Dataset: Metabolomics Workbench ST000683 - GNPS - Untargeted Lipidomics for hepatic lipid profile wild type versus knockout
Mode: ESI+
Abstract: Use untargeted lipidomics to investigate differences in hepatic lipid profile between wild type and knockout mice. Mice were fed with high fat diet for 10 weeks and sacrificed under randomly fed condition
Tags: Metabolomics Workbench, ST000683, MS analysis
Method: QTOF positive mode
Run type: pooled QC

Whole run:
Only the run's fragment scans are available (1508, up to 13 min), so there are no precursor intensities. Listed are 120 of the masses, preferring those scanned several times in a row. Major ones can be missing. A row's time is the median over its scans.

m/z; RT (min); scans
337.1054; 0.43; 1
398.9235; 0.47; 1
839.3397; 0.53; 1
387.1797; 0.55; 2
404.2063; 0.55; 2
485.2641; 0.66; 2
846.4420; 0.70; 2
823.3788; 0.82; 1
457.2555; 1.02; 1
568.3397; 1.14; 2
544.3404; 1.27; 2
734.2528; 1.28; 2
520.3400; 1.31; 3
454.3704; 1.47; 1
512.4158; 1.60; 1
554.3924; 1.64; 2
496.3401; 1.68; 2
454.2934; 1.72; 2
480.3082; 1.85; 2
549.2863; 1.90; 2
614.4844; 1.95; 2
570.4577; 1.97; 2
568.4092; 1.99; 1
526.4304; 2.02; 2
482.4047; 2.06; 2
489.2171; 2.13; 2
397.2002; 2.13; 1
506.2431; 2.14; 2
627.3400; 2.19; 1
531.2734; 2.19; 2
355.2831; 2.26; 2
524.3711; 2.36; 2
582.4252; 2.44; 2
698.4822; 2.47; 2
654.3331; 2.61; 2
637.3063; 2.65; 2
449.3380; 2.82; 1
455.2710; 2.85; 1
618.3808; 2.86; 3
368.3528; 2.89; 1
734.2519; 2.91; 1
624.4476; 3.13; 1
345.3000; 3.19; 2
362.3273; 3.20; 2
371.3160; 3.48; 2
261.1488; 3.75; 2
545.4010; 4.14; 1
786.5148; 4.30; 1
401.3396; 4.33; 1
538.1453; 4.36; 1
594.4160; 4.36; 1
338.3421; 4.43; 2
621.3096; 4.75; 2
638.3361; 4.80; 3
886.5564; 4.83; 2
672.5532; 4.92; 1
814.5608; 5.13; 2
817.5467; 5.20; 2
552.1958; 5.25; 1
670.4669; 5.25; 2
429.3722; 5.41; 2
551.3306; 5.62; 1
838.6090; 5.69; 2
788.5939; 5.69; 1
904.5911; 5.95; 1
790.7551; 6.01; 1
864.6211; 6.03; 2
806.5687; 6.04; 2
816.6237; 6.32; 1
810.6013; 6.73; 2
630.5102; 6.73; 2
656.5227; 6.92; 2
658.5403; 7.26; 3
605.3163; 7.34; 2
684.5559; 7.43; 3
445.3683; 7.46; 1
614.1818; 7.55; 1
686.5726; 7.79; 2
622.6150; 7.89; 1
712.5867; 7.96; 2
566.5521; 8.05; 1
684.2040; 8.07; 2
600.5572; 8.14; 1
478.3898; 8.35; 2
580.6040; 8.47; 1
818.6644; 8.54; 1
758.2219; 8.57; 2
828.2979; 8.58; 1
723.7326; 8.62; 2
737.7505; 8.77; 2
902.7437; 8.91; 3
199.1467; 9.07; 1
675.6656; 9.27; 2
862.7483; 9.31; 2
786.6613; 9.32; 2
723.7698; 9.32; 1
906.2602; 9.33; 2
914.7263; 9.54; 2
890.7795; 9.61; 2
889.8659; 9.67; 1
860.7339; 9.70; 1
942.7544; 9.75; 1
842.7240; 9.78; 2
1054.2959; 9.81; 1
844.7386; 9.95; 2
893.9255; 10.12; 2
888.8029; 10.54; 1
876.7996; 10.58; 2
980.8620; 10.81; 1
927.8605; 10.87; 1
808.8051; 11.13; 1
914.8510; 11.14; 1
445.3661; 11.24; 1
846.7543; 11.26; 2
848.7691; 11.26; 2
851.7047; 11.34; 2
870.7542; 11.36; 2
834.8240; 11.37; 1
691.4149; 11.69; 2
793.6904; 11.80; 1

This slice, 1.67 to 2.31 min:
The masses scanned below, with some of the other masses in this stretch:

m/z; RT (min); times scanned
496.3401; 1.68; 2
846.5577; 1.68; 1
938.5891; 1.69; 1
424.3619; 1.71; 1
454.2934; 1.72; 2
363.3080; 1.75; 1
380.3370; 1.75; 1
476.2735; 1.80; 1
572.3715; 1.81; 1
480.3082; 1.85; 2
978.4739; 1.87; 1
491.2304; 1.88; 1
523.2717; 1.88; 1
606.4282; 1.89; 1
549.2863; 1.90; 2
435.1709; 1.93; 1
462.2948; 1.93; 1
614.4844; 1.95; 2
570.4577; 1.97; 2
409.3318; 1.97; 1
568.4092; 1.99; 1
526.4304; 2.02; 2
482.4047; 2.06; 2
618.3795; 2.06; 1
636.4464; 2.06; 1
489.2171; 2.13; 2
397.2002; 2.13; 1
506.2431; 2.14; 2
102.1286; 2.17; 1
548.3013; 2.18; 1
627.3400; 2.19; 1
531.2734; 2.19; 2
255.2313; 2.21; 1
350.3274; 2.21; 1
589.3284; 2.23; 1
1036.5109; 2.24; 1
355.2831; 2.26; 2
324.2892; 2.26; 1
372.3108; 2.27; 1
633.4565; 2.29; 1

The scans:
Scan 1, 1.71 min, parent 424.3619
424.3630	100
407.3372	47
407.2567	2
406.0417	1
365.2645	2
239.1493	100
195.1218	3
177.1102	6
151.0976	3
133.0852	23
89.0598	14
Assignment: [M+NH4]+ of C22H46O6; probably Laureth-5, CCCCCCCCCCCCOCCOCCOCCOCCOCCO or a near isomer. Estimated probability 0.78. Class: Organooxygen compounds.
Peak assignments:
- 424.3630 = C22H50NO6+ (precursor)
- 407.3372 = C22H47O6+ (loss of NH3)
- 239.1493 = C10H23O6+ (loss of C12H27N)

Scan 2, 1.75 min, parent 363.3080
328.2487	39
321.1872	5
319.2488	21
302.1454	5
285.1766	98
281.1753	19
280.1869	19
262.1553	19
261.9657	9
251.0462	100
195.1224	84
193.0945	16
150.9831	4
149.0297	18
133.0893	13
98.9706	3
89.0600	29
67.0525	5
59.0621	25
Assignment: Ion formula probably C20H43O5+. This scan alone may not settle the call.

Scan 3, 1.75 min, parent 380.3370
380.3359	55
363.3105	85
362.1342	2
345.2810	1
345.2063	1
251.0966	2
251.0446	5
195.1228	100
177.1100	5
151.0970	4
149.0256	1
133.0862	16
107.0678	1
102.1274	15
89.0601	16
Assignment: [M+NH4]+ of C20H42O5; probably 3,6,9,12-Tetraoxatetracosan-1-ol, CCCCCCCCCCCCOCCOCCOCCOCCO or a near isomer. Estimated probability 0.79. Class: Organooxygen compounds.
Peak assignments:
- 380.3359 = C20H46NO5+ (precursor)
- 363.3105 = C20H43O5+ (loss of NH3)
- 195.1228 = C8H19O5+ (loss of C12H27N)

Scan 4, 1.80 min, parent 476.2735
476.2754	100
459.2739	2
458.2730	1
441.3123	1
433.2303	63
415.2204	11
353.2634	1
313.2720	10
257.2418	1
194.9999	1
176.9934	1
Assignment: Tentatively the lipid LPE 16:0 (C21H44NO7P, [M+Na]+). Estimated probability 0.60.
Peak assignments:
- 476.2754 = C21H44NNaO7P+ (precursor)
- 433.2303 = C19H39NaO7P+ (loss of C2H5N)
- 415.2204 = C19H37NaO6P+ (loss of C2H7NO)
- 313.2720 = C19H37O3+ (loss of C2H7NNaO4P)

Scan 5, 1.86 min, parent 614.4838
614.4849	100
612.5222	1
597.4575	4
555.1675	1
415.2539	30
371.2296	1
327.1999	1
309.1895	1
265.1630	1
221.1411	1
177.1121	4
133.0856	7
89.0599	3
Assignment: Ion C31H68NO10+, likely [M+NH4]+ of C31H64O10; structure open. Estimated probability 0.85.
Structure candidates for C31H64O10 [M+NH4]+, most likely first:
- CCCCCCCCCCCCCOCCOCCOCCOCCOCCOCCOCCOCCOCCO: 0.05
- CCCCCCCC(CCCCC)OCCOCCOCCOCCOCCOCCOCCOCCOCCO: 0.05
- CCCCCCCCCCCC(C)OCCOCCOCCOCCOCCOCCOCCOCCOCCO (in silico): 0.03
- other: 0.87
Peak assignments:
- 614.4849 = C31H68NO10+ (precursor)
- 597.4575 = C31H65O10+ (loss of NH3)
- 415.2539 = C18H39O10+ (loss of C13H29N)
- 371.2296 = C16H35O9+
- 177.1121 = C8H17O4+
- 133.0856 = C6H13O3+
- 89.0599 = C4H9O2+

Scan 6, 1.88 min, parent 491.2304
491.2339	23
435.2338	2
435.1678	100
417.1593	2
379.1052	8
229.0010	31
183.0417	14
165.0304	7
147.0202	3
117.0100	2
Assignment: Ion formula probably C23H41O7P2+. Estimated probability 0.59.
Peak assignments:
- 491.2339 = C23H41O7P2+ (precursor)
- 435.1678 = C19H33O7P2+ (loss of C4H8)
- 379.1052 = C15H25O7P2+ (loss of C8H16)
- 165.0304 = C5H10O4P+

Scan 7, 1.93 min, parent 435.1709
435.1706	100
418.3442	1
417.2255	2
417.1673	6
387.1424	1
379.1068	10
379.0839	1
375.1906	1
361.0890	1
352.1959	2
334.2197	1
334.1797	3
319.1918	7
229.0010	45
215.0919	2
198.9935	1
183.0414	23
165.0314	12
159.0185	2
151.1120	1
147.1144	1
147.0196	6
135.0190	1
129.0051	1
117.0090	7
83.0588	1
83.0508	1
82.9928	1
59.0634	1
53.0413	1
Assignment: Ion C19H33O7P2+, likely [M+H]+ of C19H32O7P2; structure open.

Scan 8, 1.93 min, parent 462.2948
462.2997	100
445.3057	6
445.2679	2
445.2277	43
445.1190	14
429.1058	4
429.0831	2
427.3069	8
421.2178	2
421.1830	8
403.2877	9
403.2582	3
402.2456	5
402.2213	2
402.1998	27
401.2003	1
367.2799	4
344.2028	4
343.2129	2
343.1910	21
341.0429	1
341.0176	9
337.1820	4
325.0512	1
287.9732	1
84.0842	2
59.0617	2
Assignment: Ion formula probably C23H45NO6P+. Another ion of the same compound would help confirm this.

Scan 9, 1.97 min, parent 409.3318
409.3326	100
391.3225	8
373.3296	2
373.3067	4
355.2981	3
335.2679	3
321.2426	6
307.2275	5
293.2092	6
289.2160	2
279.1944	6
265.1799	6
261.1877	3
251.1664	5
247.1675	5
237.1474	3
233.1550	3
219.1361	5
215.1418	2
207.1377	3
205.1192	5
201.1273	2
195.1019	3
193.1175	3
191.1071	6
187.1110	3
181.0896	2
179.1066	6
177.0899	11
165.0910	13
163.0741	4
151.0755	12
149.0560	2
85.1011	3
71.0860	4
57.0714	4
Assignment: Precursor loses H2O to 391.3225. Candidate ion formulas, none certain: C25H45O4+, score 0.90. If C25H45O4+: peaks explained: 391.3225 C25H43O3+, 355.2981 C25H39O+, 321.2426 C20H33O3+, 307.2275 C19H31O3+, 279.1944 C17H27O3+, 265.1799 C16H25O3+, 237.1474 C14H21O3+, 215.1418 C15H19O+, 207.1377 C13H19O2+, 201.1273 C14H17O+, 195.1019 C11H15O3+, 191.1071 C12H15O2+, 187.1110 C13H15O+, 179.1066 C11H15O2+, 177.0899 C11H13O2+, 165.0910 C10H13O2+, 151.0755 C9H11O2+, 85.1011 C6H13+, 71.0860 C5H11+.

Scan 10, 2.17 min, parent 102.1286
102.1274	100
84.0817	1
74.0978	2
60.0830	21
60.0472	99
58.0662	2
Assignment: Ion formula probably C6H16N+.

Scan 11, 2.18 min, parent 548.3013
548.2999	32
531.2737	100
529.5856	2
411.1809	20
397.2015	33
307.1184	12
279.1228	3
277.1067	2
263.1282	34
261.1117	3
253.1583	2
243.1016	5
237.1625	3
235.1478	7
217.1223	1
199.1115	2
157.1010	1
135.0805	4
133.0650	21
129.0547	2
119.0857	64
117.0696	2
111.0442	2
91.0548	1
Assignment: Ion C33H42NO6+, likely [M+NH4]+ of C33H38O6; structure open. Estimated probability 0.90.
Peak assignments:
- 548.2999 = C33H42NO6+ (precursor)
- 531.2737 = C33H39O6+ (loss of NH3)
- 411.1809 = C24H27O6+ (loss of C9H15N)
- 397.2015 = C24H29O5+ (loss of C9H13NO)
- 307.1184 = C16H19O6+
- 263.1282 = C15H19O4+
- 243.1016 = C15H15O3+
- 235.1478 = C18H19+
- 133.0650 = C9H9O+
- 119.0857 = C9H11+

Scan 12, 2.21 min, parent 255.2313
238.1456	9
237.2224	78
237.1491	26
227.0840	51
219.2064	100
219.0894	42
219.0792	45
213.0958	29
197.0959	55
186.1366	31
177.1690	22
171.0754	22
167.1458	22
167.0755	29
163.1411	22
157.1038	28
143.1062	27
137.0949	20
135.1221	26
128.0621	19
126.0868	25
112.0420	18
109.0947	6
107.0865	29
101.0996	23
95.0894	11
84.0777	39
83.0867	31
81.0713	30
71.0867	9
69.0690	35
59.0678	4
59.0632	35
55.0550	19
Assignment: Ion formula probably C16H31O2+.

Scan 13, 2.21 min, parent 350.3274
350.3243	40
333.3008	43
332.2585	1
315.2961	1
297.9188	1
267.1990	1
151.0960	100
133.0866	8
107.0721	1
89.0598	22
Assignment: [M+NH4]+ of C19H40O4; a weak lead is 2-[2-(2-tridecoxyethoxy)ethoxy]ethanol, CCCCCCCCCCCCCOCCOCCOCCO or something close to it. Estimated probability 0.51.
Peak assignments:
- 350.3243 = C19H44NO4+ (precursor)
- 333.3008 = C19H41O4+ (loss of NH3)
- 151.0960 = C6H15O4+ (loss of C13H29N)

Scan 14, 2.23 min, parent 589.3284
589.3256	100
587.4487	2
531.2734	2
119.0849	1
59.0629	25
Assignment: Ion formula probably C35H45N2O6+. Another ion of the same compound would help confirm this.

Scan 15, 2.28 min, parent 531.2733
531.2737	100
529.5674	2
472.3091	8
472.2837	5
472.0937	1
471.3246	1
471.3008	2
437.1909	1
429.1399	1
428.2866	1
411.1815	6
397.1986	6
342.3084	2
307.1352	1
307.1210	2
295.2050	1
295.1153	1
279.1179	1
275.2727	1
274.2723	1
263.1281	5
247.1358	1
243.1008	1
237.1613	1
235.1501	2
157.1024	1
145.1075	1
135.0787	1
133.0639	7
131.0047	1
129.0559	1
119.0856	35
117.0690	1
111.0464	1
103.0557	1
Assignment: Comes out with scan 11, and the two masses fit one molecule, C33H38O6, as [M+NH4]+ there and [M+H]+ here. The ion is then C33H39O6+.
Peak assignments:
- 531.2737 = C33H39O6+ (precursor)
- 411.1815 = C24H27O6+ (loss of C9H12)
- 397.1986 = C24H29O5+ (loss of C9H10O)
- 263.1281 = C15H19O4+
- 133.0639 = C9H9O+
- 119.0856 = C9H11+

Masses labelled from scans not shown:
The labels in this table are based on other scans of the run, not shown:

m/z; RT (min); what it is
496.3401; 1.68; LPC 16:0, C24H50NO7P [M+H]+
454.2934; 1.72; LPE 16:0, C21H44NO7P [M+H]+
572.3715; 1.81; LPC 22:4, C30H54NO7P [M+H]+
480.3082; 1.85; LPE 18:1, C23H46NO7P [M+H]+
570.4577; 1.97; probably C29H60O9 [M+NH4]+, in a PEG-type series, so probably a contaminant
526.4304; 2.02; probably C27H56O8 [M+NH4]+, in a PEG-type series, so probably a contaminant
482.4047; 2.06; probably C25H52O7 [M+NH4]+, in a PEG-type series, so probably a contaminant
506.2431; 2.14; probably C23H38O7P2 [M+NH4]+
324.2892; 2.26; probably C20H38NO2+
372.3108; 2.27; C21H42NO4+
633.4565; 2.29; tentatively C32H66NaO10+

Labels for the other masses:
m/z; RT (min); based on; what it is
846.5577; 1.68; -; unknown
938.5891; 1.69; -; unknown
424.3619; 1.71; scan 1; likely Laureth-5 or an isomer, C22H46O6 [M+NH4]+, usually a lab contaminant
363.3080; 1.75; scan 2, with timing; probably [M+H]+ of the molecule that gives 380.3370 (likely 3,6,9,12-Tetraoxatetracosan-1-ol or an isomer), usually a lab contaminant
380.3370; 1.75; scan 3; likely 3,6,9,12-Tetraoxatetracosan-1-ol or an isomer, C20H42O5 [M+NH4]+, usually a lab contaminant
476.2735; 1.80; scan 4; tentatively LPE 16:0, C21H44NO7P [M+Na]+
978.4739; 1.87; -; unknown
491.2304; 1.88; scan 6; tentatively C23H41O7P2+
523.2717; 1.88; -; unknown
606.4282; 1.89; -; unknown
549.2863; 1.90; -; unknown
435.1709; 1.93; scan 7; probably C19H32O7P2 [M+H]+
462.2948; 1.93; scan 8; tentatively C23H45NO6P+
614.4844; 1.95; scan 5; probably C31H64O10 [M+NH4]+, in a PEG-type series, so probably a contaminant
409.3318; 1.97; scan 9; unknown
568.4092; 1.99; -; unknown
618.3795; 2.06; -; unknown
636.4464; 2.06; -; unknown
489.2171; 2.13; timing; probably [M+H]+ of the molecule that gives 506.2431 (C23H38O7P2)
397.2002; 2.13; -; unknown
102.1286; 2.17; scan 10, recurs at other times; tentatively C6H16N+ (perhaps background, or a peak's tail)
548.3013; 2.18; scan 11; probably C33H38O6 [M+NH4]+
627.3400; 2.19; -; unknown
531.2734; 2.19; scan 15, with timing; probably [M+H]+ of the molecule that gives 548.3013 (C33H38O6)
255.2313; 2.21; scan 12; tentatively C16H31O2+
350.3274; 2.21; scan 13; tentatively 2-[2-(2-tridecoxyethoxy)ethoxy]ethanol or an isomer, C19H40O4 [M+NH4]+, usually a lab contaminant
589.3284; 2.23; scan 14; tentatively C35H45N2O6+
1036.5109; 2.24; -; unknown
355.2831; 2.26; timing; probably [M+Na]+ of the molecule that gives 350.3274 (tentatively 2-[2-(2-tridecoxyethoxy)ethoxy]ethanol or an isomer), usually a lab contaminant

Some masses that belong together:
- At 1.75 min, 2 masses probably come from one molecule, likely 3,6,9,12-Tetraoxatetracosan-1-ol or an isomer (C20H42O5), usually a lab contaminant: 380.3370 [M+NH4]+ and 363.3080 [M+H]+.
- At 2.14 min, 2 masses probably come from one molecule, C23H38O7P2: 506.2431 [M+NH4]+ and 489.2171 [M+H]+.
- At 2.18 min, 2 masses probably come from one molecule, C33H38O6: 548.3013 [M+NH4]+ and 531.2734 [M+H]+.
- At 2.21 min, 2 masses probably come from one molecule, tentatively 2-[2-(2-tridecoxyethoxy)ethoxy]ethanol or an isomer (C19H40O4), usually a lab contaminant: 350.3274 [M+NH4]+ and 355.2831 [M+Na]+.